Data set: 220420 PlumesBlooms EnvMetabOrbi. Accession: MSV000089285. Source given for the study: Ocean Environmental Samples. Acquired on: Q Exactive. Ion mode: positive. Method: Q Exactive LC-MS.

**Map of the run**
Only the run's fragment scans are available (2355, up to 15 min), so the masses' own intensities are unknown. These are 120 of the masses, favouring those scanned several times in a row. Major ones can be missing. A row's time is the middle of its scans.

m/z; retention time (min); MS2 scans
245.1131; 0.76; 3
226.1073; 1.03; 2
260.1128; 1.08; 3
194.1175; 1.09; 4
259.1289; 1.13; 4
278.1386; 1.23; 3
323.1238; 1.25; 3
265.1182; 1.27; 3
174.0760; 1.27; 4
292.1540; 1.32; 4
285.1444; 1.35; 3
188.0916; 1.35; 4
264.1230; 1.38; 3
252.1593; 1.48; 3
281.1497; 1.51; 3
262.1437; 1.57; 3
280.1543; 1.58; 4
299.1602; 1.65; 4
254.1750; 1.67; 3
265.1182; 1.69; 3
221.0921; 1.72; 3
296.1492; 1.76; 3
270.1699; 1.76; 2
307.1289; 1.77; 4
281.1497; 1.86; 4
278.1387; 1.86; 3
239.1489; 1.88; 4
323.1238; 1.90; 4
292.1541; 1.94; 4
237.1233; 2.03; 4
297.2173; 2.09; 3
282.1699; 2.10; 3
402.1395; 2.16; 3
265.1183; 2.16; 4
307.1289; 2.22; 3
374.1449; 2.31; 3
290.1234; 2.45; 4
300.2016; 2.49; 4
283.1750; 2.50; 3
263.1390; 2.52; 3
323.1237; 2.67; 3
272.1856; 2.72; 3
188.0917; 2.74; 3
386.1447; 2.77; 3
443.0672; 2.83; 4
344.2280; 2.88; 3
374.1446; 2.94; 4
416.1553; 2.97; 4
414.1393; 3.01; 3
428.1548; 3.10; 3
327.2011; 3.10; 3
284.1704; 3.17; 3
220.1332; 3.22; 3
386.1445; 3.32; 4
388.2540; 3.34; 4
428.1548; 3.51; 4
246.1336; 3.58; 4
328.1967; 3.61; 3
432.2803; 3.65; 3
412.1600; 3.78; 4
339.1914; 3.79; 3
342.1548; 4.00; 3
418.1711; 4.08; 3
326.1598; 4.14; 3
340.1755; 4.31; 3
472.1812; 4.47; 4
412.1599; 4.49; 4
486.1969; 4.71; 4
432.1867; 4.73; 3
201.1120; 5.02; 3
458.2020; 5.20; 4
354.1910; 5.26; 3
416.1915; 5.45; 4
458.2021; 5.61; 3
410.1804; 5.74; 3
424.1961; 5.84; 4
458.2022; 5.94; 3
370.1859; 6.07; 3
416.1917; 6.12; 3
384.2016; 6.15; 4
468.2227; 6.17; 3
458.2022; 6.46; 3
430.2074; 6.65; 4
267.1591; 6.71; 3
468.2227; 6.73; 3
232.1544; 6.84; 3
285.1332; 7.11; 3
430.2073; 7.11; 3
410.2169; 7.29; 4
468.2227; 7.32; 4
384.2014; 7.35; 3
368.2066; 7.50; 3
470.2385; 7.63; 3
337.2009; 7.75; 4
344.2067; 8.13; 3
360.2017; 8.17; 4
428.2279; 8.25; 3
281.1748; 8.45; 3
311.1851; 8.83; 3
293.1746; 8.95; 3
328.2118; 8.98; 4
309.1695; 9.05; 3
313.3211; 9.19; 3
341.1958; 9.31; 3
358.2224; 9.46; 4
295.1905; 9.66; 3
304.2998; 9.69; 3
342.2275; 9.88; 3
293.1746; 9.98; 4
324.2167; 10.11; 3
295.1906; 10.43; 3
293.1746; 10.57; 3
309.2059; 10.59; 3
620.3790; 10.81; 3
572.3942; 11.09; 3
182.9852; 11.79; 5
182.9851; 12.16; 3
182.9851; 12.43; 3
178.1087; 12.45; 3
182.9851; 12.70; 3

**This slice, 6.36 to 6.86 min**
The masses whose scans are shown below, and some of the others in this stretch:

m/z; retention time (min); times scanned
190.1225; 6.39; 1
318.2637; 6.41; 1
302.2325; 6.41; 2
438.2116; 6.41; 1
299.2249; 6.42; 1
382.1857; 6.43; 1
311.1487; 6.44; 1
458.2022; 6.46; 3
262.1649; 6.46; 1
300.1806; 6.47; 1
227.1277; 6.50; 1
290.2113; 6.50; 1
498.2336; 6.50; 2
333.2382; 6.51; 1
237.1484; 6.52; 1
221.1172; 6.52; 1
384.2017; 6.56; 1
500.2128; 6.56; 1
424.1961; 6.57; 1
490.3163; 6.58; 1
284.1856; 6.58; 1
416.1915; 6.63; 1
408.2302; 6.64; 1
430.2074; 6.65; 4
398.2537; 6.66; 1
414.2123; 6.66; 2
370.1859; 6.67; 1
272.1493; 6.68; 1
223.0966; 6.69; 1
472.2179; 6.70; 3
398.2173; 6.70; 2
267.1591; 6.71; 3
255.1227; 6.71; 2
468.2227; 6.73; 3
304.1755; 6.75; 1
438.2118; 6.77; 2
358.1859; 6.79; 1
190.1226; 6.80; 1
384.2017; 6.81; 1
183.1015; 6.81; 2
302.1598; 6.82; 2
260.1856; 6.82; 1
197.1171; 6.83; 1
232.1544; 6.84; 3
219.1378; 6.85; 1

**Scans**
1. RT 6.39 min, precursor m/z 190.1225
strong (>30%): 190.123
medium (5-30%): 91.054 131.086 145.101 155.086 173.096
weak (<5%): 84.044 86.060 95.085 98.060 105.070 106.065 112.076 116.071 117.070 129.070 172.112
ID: Ion C12H16NO+, likely [M+H]+ of C12H15NO; structure open.
Peak assignments: 190.123 precursor; 173.096 C12H13O+; 155.086 C12H11+; 145.101 C11H13+; 131.086 C10H11+; 129.070 C10H9+; 105.070 C8H9+; 98.060 C5H8NO+; 91.054 C7H7+

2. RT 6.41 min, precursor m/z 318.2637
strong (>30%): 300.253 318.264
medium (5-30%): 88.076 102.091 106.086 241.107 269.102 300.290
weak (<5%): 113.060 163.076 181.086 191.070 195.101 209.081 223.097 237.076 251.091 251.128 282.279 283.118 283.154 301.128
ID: Best ion formula, uncertain: C17H36NO4+.
Peak assignments: 318.264 precursor; 300.253 C17H34NO3+; 113.060 C6H9O2+; 106.086 C4H12NO2+; 102.091 C5H12NO+; 88.076 C4H10NO+

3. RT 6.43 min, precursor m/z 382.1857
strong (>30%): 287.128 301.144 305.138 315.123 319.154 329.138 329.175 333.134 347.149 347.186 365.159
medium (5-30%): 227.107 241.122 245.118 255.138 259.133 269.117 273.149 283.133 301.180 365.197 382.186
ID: Ion C19H28NO7+, likely [M+NH4]+ of C19H24O7; structure open.
Peak assignments: 382.186 precursor; 365.159 C19H25O7+; 347.149 C19H23O6+; 333.134 C18H21O6+; 329.138 C19H21O5+; 319.154 C18H23O5+; 315.123 C18H19O5+; 305.138 C17H21O5+; 301.144 C18H21O4+; 287.128 C17H19O4+; 283.133 C18H19O3+; 273.149 C17H21O3+; 269.117 C17H17O3+; 259.133 C16H19O3+; 255.138 C17H19O2+; 245.118 C15H17O3+; 241.122 C16H17O2+

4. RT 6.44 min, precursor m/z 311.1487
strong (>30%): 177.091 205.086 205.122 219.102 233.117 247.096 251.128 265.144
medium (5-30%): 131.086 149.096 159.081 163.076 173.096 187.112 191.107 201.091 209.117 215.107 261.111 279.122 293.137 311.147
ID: Ion C16H23O6+, likely [M+H]+ of C16H22O6; structure open.
Peak assignments: 311.147 precursor; 279.122 C15H19O5+; 265.144 C15H21O4+; 251.128 C14H19O4+; 247.096 C14H15O4+; 233.117 C14H17O3+; 219.102 C13H15O3+; 215.107 C14H15O2+; 209.117 C12H17O3+; 205.122 C13H17O2+; 205.086 C12H13O3+; 201.091 C13H13O2+; 191.107 C12H15O2+; 187.112 C13H15O+; 177.091 C11H13O2+; 173.096 C12H13O+; 163.076 C10H11O2+; 159.081 C11H11O+; 149.096 C10H13O+; 131.086 C10H11+

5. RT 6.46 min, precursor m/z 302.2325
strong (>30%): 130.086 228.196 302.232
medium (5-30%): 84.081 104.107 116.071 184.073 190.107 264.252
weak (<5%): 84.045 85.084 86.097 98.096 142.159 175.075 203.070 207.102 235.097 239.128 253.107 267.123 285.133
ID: The ion is C16H32NO4+.
Peak assignments: 302.232 precursor; 228.196 C13H26NO2+; 190.107 C8H16NO4+; 130.086 C6H12NO2+; 116.071 C5H10NO2+; 104.107 C5H14NO+; 84.081 C5H10N+; 84.045 C4H6NO+

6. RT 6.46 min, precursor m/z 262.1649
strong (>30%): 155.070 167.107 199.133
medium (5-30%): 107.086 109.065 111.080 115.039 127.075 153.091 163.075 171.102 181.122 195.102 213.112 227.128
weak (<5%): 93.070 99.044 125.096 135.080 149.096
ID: Ion C12H24NO5+, likely [M+NH4]+ of C12H20O5; structure open.
Peak assignments: 227.128 C12H19O4+; 213.112 C11H17O4+; 199.133 C11H19O3+; 195.102 C11H15O3+; 181.122 C11H17O2+; 171.102 C9H15O3+; 167.107 C10H15O2+; 163.075 C10H11O2+; 153.091 C9H13O2+; 127.075 C7H11O2+; 115.039 C5H7O3+; 111.080 C7H11O+; 109.065 C7H9O+; 107.086 C8H11+

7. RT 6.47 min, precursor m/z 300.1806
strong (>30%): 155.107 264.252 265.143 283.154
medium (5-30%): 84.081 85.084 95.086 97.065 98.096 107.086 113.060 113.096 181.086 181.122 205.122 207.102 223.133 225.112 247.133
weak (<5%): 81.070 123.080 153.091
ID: The ion is C15H26NO5+.
Peak assignments: 283.154 C15H23O5+; 265.143 C15H21O4+; 247.133 C15H19O3+; 225.112 C12H17O4+; 223.133 C13H19O3+; 207.102 C12H15O3+; 205.122 C13H17O2+; 181.122 C11H17O2+; 181.086 C10H13O3+; 155.107 C9H15O2+; 153.091 C9H13O2+; 123.080 C8H11O+; 113.096 C7H13O+; 113.060 C6H9O2+; 107.086 C8H11+; 97.065 C6H9O+; 95.086 C7H11+; 81.070 C6H9+

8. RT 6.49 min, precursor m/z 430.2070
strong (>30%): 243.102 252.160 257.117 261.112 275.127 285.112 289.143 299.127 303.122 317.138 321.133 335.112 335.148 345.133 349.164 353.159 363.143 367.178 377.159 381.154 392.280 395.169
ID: The ion is C20H32NO9+.
Peak assignments: 395.169 C20H27O8+; 381.154 C19H25O8+; 377.159 C20H25O7+; 363.143 C19H23O7+; 353.159 C18H25O7+; 349.164 C19H25O6+; 345.133 C19H21O6+; 335.148 C18H23O6+; 321.133 C17H21O6+; 317.138 C18H21O5+; 303.122 C17H19O5+; 299.127 C18H19O4+; 289.143 C17H21O4+; 285.112 C17H17O4+; 252.160 C14H22NO3+

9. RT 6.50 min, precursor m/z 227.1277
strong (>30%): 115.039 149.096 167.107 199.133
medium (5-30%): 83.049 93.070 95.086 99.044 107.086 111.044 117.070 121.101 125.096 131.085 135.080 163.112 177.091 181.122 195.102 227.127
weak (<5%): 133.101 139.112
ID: Appears at about the same time as scan 6, and the two masses fit one molecule, C12H20O5, as [M+NH4]+ there and [M+H-H2O]+ here. So this ion is probably C12H19O4+.
Peak assignments: 227.127 precursor; 199.133 C11H19O3+; 195.102 C11H15O3+; 181.122 C11H17O2+; 177.091 C11H13O2+; 167.107 C10H15O2+; 163.112 C11H15O+; 149.096 C10H13O+; 139.112 C9H15O+; 135.080 C9H11O+; 133.101 C10H13+; 131.085 C10H11+; 125.096 C8H13O+; 121.101 C9H13+; 117.070 C9H9+; 115.039 C5H7O3+; 111.044 C6H7O2+; 107.086 C8H11+; 99.044 C5H7O2+; 95.086 C7H11+; 93.070 C7H9+; 83.049 C5H7O+

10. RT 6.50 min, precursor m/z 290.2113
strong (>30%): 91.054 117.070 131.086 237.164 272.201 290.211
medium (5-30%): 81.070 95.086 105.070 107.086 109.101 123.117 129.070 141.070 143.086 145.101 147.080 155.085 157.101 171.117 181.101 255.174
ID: The ion is C18H28NO2+.
Peak assignments: 290.211 precursor; 272.201 C18H26NO+; 255.174 C18H23O+; 237.164 C18H21+; 171.117 C13H15+; 157.101 C12H13+; 155.085 C12H11+; 147.080 C10H11O+; 145.101 C11H13+; 143.086 C11H11+; 141.070 C11H9+; 131.086 C10H11+; 129.070 C10H9+; 123.117 C9H15+; 117.070 C9H9+; 109.101 C8H13+; 107.086 C8H11+; 105.070 C8H9+; 95.086 C7H11+; 91.054 C7H7+; 81.070 C6H9+

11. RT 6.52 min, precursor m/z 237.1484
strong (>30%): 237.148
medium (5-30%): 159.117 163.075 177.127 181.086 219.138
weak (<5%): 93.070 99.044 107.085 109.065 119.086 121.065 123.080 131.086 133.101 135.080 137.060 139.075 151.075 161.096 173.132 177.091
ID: Ion C14H21O3+, likely [M+H]+ of C14H20O3; structure open.
Peak assignments: 237.148 precursor; 219.138 C14H19O2+; 181.086 C10H13O3+; 177.127 C12H17O+; 177.091 C11H13O2+; 173.132 C13H17+; 163.075 C10H11O2+; 161.096 C11H13O+; 159.117 C12H15+; 151.075 C9H11O2+; 139.075 C8H11O2+; 137.060 C8H9O2+; 135.080 C9H11O+; 133.101 C10H13+; 131.086 C10H11+; 123.080 C8H11O+; 121.065 C8H9O+; 119.086 C9H11+; 109.065 C7H9O+; 107.085 C8H11+; 99.044 C5H7O2+; 93.070 C7H9+

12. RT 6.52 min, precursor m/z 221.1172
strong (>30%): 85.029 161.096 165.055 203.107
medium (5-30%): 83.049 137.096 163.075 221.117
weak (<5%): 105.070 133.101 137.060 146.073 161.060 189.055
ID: The ion is C13H17O3+.
Peak assignments: 221.117 precursor; 203.107 C13H15O2+; 165.055 C9H9O3+; 163.075 C10H11O2+; 161.096 C11H13O+; 137.096 C9H13O+; 85.029 C4H5O2+; 83.049 C5H7O+

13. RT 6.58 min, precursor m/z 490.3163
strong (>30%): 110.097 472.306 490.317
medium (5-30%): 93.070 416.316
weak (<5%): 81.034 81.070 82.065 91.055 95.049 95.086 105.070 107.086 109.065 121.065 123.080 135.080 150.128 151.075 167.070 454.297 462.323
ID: The ion is C28H44NO6+.
Peak assignments: 490.317 precursor; 472.306 C28H42NO5+; 416.316 C26H42NO3+; 110.097 C7H12N+; 109.065 C7H9O+; 93.070 C7H9+

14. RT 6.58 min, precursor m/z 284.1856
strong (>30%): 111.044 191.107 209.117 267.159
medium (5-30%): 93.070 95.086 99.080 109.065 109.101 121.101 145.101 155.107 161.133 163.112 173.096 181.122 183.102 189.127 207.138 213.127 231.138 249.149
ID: Ion C15H26NO4+, likely [M+NH4]+ of C15H22O4; structure open.
Peak assignments: 267.159 C15H23O4+; 249.149 C15H21O3+; 231.138 C15H19O2+; 213.127 C15H17O+; 209.117 C12H17O3+; 207.138 C13H19O2+; 191.107 C12H15O2+; 189.127 C13H17O+; 183.102 C10H15O3+; 181.122 C11H17O2+; 173.096 C12H13O+; 163.112 C11H15O+; 161.133 C12H17+; 155.107 C9H15O2+; 145.101 C11H13+; 121.101 C9H13+; 111.044 C6H7O2+; 109.101 C8H13+; 109.065 C7H9O+; 99.080 C6H11O+; 95.086 C7H11+; 93.070 C7H9+

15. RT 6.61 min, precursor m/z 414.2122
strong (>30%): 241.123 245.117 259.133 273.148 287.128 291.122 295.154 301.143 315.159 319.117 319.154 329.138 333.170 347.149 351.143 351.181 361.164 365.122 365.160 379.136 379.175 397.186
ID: Ion C20H32NO8+, likely [M+NH4]+ of C20H28O8; structure open.
Peak assignments: 397.186 C20H29O8+; 379.175 C20H27O7+; 365.160 C19H25O7+; 361.164 C20H25O6+; 351.181 C19H27O6+; 347.149 C19H23O6+; 333.170 C19H25O5+; 329.138 C19H21O5+; 319.154 C18H23O5+; 319.117 C17H19O6+; 315.159 C19H23O4+; 301.143 C18H21O4+; 295.154 C16H23O5+; 287.128 C17H19O4+; 273.148 C17H21O3+

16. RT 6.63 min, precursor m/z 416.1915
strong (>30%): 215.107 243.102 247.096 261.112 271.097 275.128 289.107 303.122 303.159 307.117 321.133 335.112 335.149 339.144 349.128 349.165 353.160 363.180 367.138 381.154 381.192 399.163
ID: Ion C19H30NO9+, likely [M+NH4]+ of C19H26O9; structure open.
Peak assignments: 381.154 C19H25O8+; 367.138 C18H23O8+; 353.160 C18H25O7+; 349.128 C18H21O7+; 339.144 C17H23O7+; 335.149 C18H23O6+; 335.112 C17H19O7+; 321.133 C17H21O6+; 307.117 C16H19O6+; 303.159 C18H23O4+; 303.122 C17H19O5+; 289.107 C16H17O5+; 275.128 C16H19O4+; 271.097 C16H15O4+; 215.107 C14H15O2+

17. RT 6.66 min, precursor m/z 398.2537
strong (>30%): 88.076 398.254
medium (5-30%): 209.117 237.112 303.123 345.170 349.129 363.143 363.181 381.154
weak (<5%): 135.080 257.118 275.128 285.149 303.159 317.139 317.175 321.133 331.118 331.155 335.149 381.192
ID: Best ion formula, uncertain: C21H36NO6+.
Peak assignments: 398.254 precursor; 317.175 C19H25O4+; 303.159 C18H23O4+; 237.112 C13H17O4+; 209.117 C12H17O3+; 135.080 C9H11O+; 88.076 C4H10NO+

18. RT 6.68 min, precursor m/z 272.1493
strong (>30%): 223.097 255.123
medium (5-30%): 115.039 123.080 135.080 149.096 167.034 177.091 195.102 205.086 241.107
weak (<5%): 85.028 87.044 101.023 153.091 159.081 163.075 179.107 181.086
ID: Ion C13H22NO5+, likely [M+NH4]+ of C13H18O5; structure open.
Peak assignments: 255.123 C13H19O5+; 241.107 C12H17O5+; 223.097 C12H15O4+; 205.086 C12H13O3+; 195.102 C11H15O3+; 177.091 C11H13O2+; 149.096 C10H13O+; 135.080 C9H11O+; 123.080 C8H11O+; 115.039 C5H7O3+; 101.023 C4H5O3+

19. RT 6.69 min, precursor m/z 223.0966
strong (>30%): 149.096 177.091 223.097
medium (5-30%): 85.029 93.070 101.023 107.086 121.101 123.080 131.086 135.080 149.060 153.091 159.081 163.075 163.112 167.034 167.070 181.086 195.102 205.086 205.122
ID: The ion is C12H15O4+.
Peak assignments: 223.097 precursor; 205.086 C12H13O3+; 195.102 C11H15O3+; 181.086 C10H13O3+; 177.091 C11H13O2+; 167.070 C9H11O3+; 167.034 C8H7O4+; 163.075 C10H11O2+; 159.081 C11H11O+; 153.091 C9H13O2+; 149.096 C10H13O+; 149.060 C9H9O2+; 135.080 C9H11O+; 131.086 C10H11+; 123.080 C8H11O+; 121.101 C9H13+; 107.086 C8H11+; 101.023 C4H5O3+; 93.070 C7H9+; 85.029 C4H5O2+

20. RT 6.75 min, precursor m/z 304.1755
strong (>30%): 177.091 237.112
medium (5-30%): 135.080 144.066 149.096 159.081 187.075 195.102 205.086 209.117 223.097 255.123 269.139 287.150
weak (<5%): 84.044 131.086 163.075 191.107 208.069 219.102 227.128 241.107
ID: The ion is C14H26NO6+.
Peak assignments: 287.150 C14H23O6+; 269.139 C14H21O5+; 255.123 C13H19O5+; 237.112 C13H17O4+; 223.097 C12H15O4+; 219.102 C13H15O3+; 209.117 C12H17O3+; 205.086 C12H13O3+; 195.102 C11H15O3+; 187.075 C12H11O2+; 177.091 C11H13O2+; 163.075 C10H11O2+; 159.081 C11H11O+; 149.096 C10H13O+; 135.080 C9H11O+

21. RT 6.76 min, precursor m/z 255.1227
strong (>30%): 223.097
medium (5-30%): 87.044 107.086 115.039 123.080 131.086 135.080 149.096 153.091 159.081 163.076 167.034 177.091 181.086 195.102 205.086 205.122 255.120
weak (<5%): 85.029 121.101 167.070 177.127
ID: Comes out with scan 18, and the two masses fit one molecule, C13H18O5, as [M+NH4]+ there and [M+H]+ here. So this ion is probably C13H19O5+.
Peak assignments: 255.120 precursor; 223.097 C12H15O4+; 205.086 C12H13O3+; 195.102 C11H15O3+; 181.086 C10H13O3+; 177.127 C12H17O+; 177.091 C11H13O2+; 167.070 C9H11O3+; 167.034 C8H7O4+; 163.076 C10H11O2+; 159.081 C11H11O+; 153.091 C9H13O2+; 149.096 C10H13O+; 135.080 C9H11O+; 131.086 C10H11+; 123.080 C8H11O+; 121.101 C9H13+; 115.039 C5H7O3+; 107.086 C8H11+; 87.044 C4H7O2+; 85.029 C4H5O2+

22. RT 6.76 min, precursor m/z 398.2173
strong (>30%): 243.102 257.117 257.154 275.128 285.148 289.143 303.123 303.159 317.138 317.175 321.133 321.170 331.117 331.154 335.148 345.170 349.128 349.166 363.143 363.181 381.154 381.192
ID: The ion is C20H32NO7+.
Peak assignments: 381.192 C20H29O7+; 363.181 C20H27O6+; 349.166 C19H25O6+; 345.170 C20H25O5+; 335.148 C18H23O6+; 331.154 C19H23O5+; 321.170 C18H25O5+; 321.133 C17H21O6+; 317.175 C19H25O4+; 317.138 C18H21O5+; 303.159 C18H23O4+; 303.123 C17H19O5+; 289.143 C17H21O4+; 285.148 C18H21O3+; 257.154 C17H21O2+

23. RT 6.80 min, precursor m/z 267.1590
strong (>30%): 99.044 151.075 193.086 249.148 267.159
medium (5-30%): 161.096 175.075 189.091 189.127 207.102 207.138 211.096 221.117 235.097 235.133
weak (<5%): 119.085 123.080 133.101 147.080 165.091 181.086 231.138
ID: The ion is C15H23O4+.
Peak assignments: 267.159 precursor; 249.148 C15H21O3+; 235.133 C14H19O3+; 221.117 C13H17O3+; 211.096 C11H15O4+; 207.138 C13H19O2+; 207.102 C12H15O3+; 193.086 C11H13O3+; 189.127 C13H17O+; 189.091 C12H13O2+; 181.086 C10H13O3+; 165.091 C10H13O2+; 161.096 C11H13O+; 151.075 C9H11O2+; 147.080 C10H11O+; 123.080 C8H11O+; 119.085 C9H11+; 99.044 C5H7O2+

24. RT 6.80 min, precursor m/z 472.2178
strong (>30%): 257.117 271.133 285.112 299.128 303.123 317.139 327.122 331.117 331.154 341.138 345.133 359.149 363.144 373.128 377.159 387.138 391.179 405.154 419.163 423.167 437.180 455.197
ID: Ion C22H34NO10+, likely [M+NH4]+ of C22H30O10; structure open.
Peak assignments: 437.180 C22H29O9+; 405.154 C21H25O8+; 377.159 C20H25O7+; 373.128 C20H21O7+; 363.144 C19H23O7+; 359.149 C20H23O6+; 345.133 C19H21O6+; 341.138 C20H21O5+; 331.154 C19H23O5+; 327.122 C19H19O5+; 257.117 C16H17O3+

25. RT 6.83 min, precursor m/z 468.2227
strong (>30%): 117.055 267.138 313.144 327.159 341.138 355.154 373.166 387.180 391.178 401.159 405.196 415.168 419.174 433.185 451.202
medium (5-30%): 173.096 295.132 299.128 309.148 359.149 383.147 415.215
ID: Ion C23H34NO9+, likely [M+NH4]+ of C23H30O9; structure open.
Peak assignments: 433.185 C23H29O8+; 401.159 C22H25O7+; 387.180 C22H27O6+; 373.166 C21H25O6+; 359.149 C20H23O6+; 355.154 C21H23O5+; 341.138 C20H21O5+; 327.159 C20H23O4+; 309.148 C20H21O3+; 173.096 C12H13O+; 117.055 C5H9O3+

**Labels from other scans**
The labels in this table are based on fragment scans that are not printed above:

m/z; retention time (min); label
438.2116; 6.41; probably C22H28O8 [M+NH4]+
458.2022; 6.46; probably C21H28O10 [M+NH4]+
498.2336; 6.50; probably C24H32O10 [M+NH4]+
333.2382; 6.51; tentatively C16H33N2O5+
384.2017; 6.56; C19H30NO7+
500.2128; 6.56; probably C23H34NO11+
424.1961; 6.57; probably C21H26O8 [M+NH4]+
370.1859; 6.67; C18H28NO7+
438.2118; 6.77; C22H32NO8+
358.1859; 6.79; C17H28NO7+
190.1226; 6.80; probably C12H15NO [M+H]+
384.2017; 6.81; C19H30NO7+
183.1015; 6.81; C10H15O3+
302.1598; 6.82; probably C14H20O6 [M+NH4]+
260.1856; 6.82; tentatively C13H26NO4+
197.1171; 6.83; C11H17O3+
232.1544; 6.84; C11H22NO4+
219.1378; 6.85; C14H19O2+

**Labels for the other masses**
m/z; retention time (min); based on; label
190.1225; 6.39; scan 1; probably C12H15NO [M+H]+
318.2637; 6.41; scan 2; tentatively C17H36NO4+
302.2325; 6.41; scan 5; C16H32NO4+
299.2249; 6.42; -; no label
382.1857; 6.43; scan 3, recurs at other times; probably C19H24O7 [M+NH4]+ (perhaps background, or a peak's tail)
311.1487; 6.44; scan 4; probably C16H22O6 [M+H]+
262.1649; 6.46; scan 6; probably C12H20O5 [M+NH4]+
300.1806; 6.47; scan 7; C15H26NO5+
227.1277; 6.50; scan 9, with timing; probably [M+H-H2O]+ of the molecule that gives 262.1649 (C12H20O5)
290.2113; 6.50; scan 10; C18H28NO2+
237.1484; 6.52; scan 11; probably C14H20O3 [M+H]+
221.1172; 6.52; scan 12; C13H17O3+
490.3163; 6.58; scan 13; C28H44NO6+
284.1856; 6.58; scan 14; probably C15H22O4 [M+NH4]+
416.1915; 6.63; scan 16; probably C19H26O9 [M+NH4]+
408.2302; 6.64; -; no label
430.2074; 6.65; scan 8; C20H32NO9+
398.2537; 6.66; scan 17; tentatively C21H36NO6+
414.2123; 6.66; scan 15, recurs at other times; probably C20H28O8 [M+NH4]+ (perhaps background, or a peak's tail)
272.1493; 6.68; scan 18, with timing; probably [M+NH4]+ of the molecule that gives 255.1227 (C13H18O5)
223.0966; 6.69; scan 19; C12H15O4+
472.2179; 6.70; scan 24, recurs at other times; probably C22H30O10 [M+NH4]+ (perhaps background, or a peak's tail)
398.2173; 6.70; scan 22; C20H32NO7+
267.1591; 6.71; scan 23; C15H23O4+
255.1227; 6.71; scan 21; probably C13H18O5 [M+H]+
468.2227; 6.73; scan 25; probably C23H30O9 [M+NH4]+
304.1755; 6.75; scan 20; C14H26NO6+

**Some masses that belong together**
- At 6.46 min, 2 masses probably come from one molecule, C12H20O5: 262.1649 [M+NH4]+ and 227.1277 [M+H-H2O]+.
- At 6.71 min, 2 masses probably come from one molecule, C13H18O5: 255.1227 [M+H]+ and 272.1493 [M+NH4]+.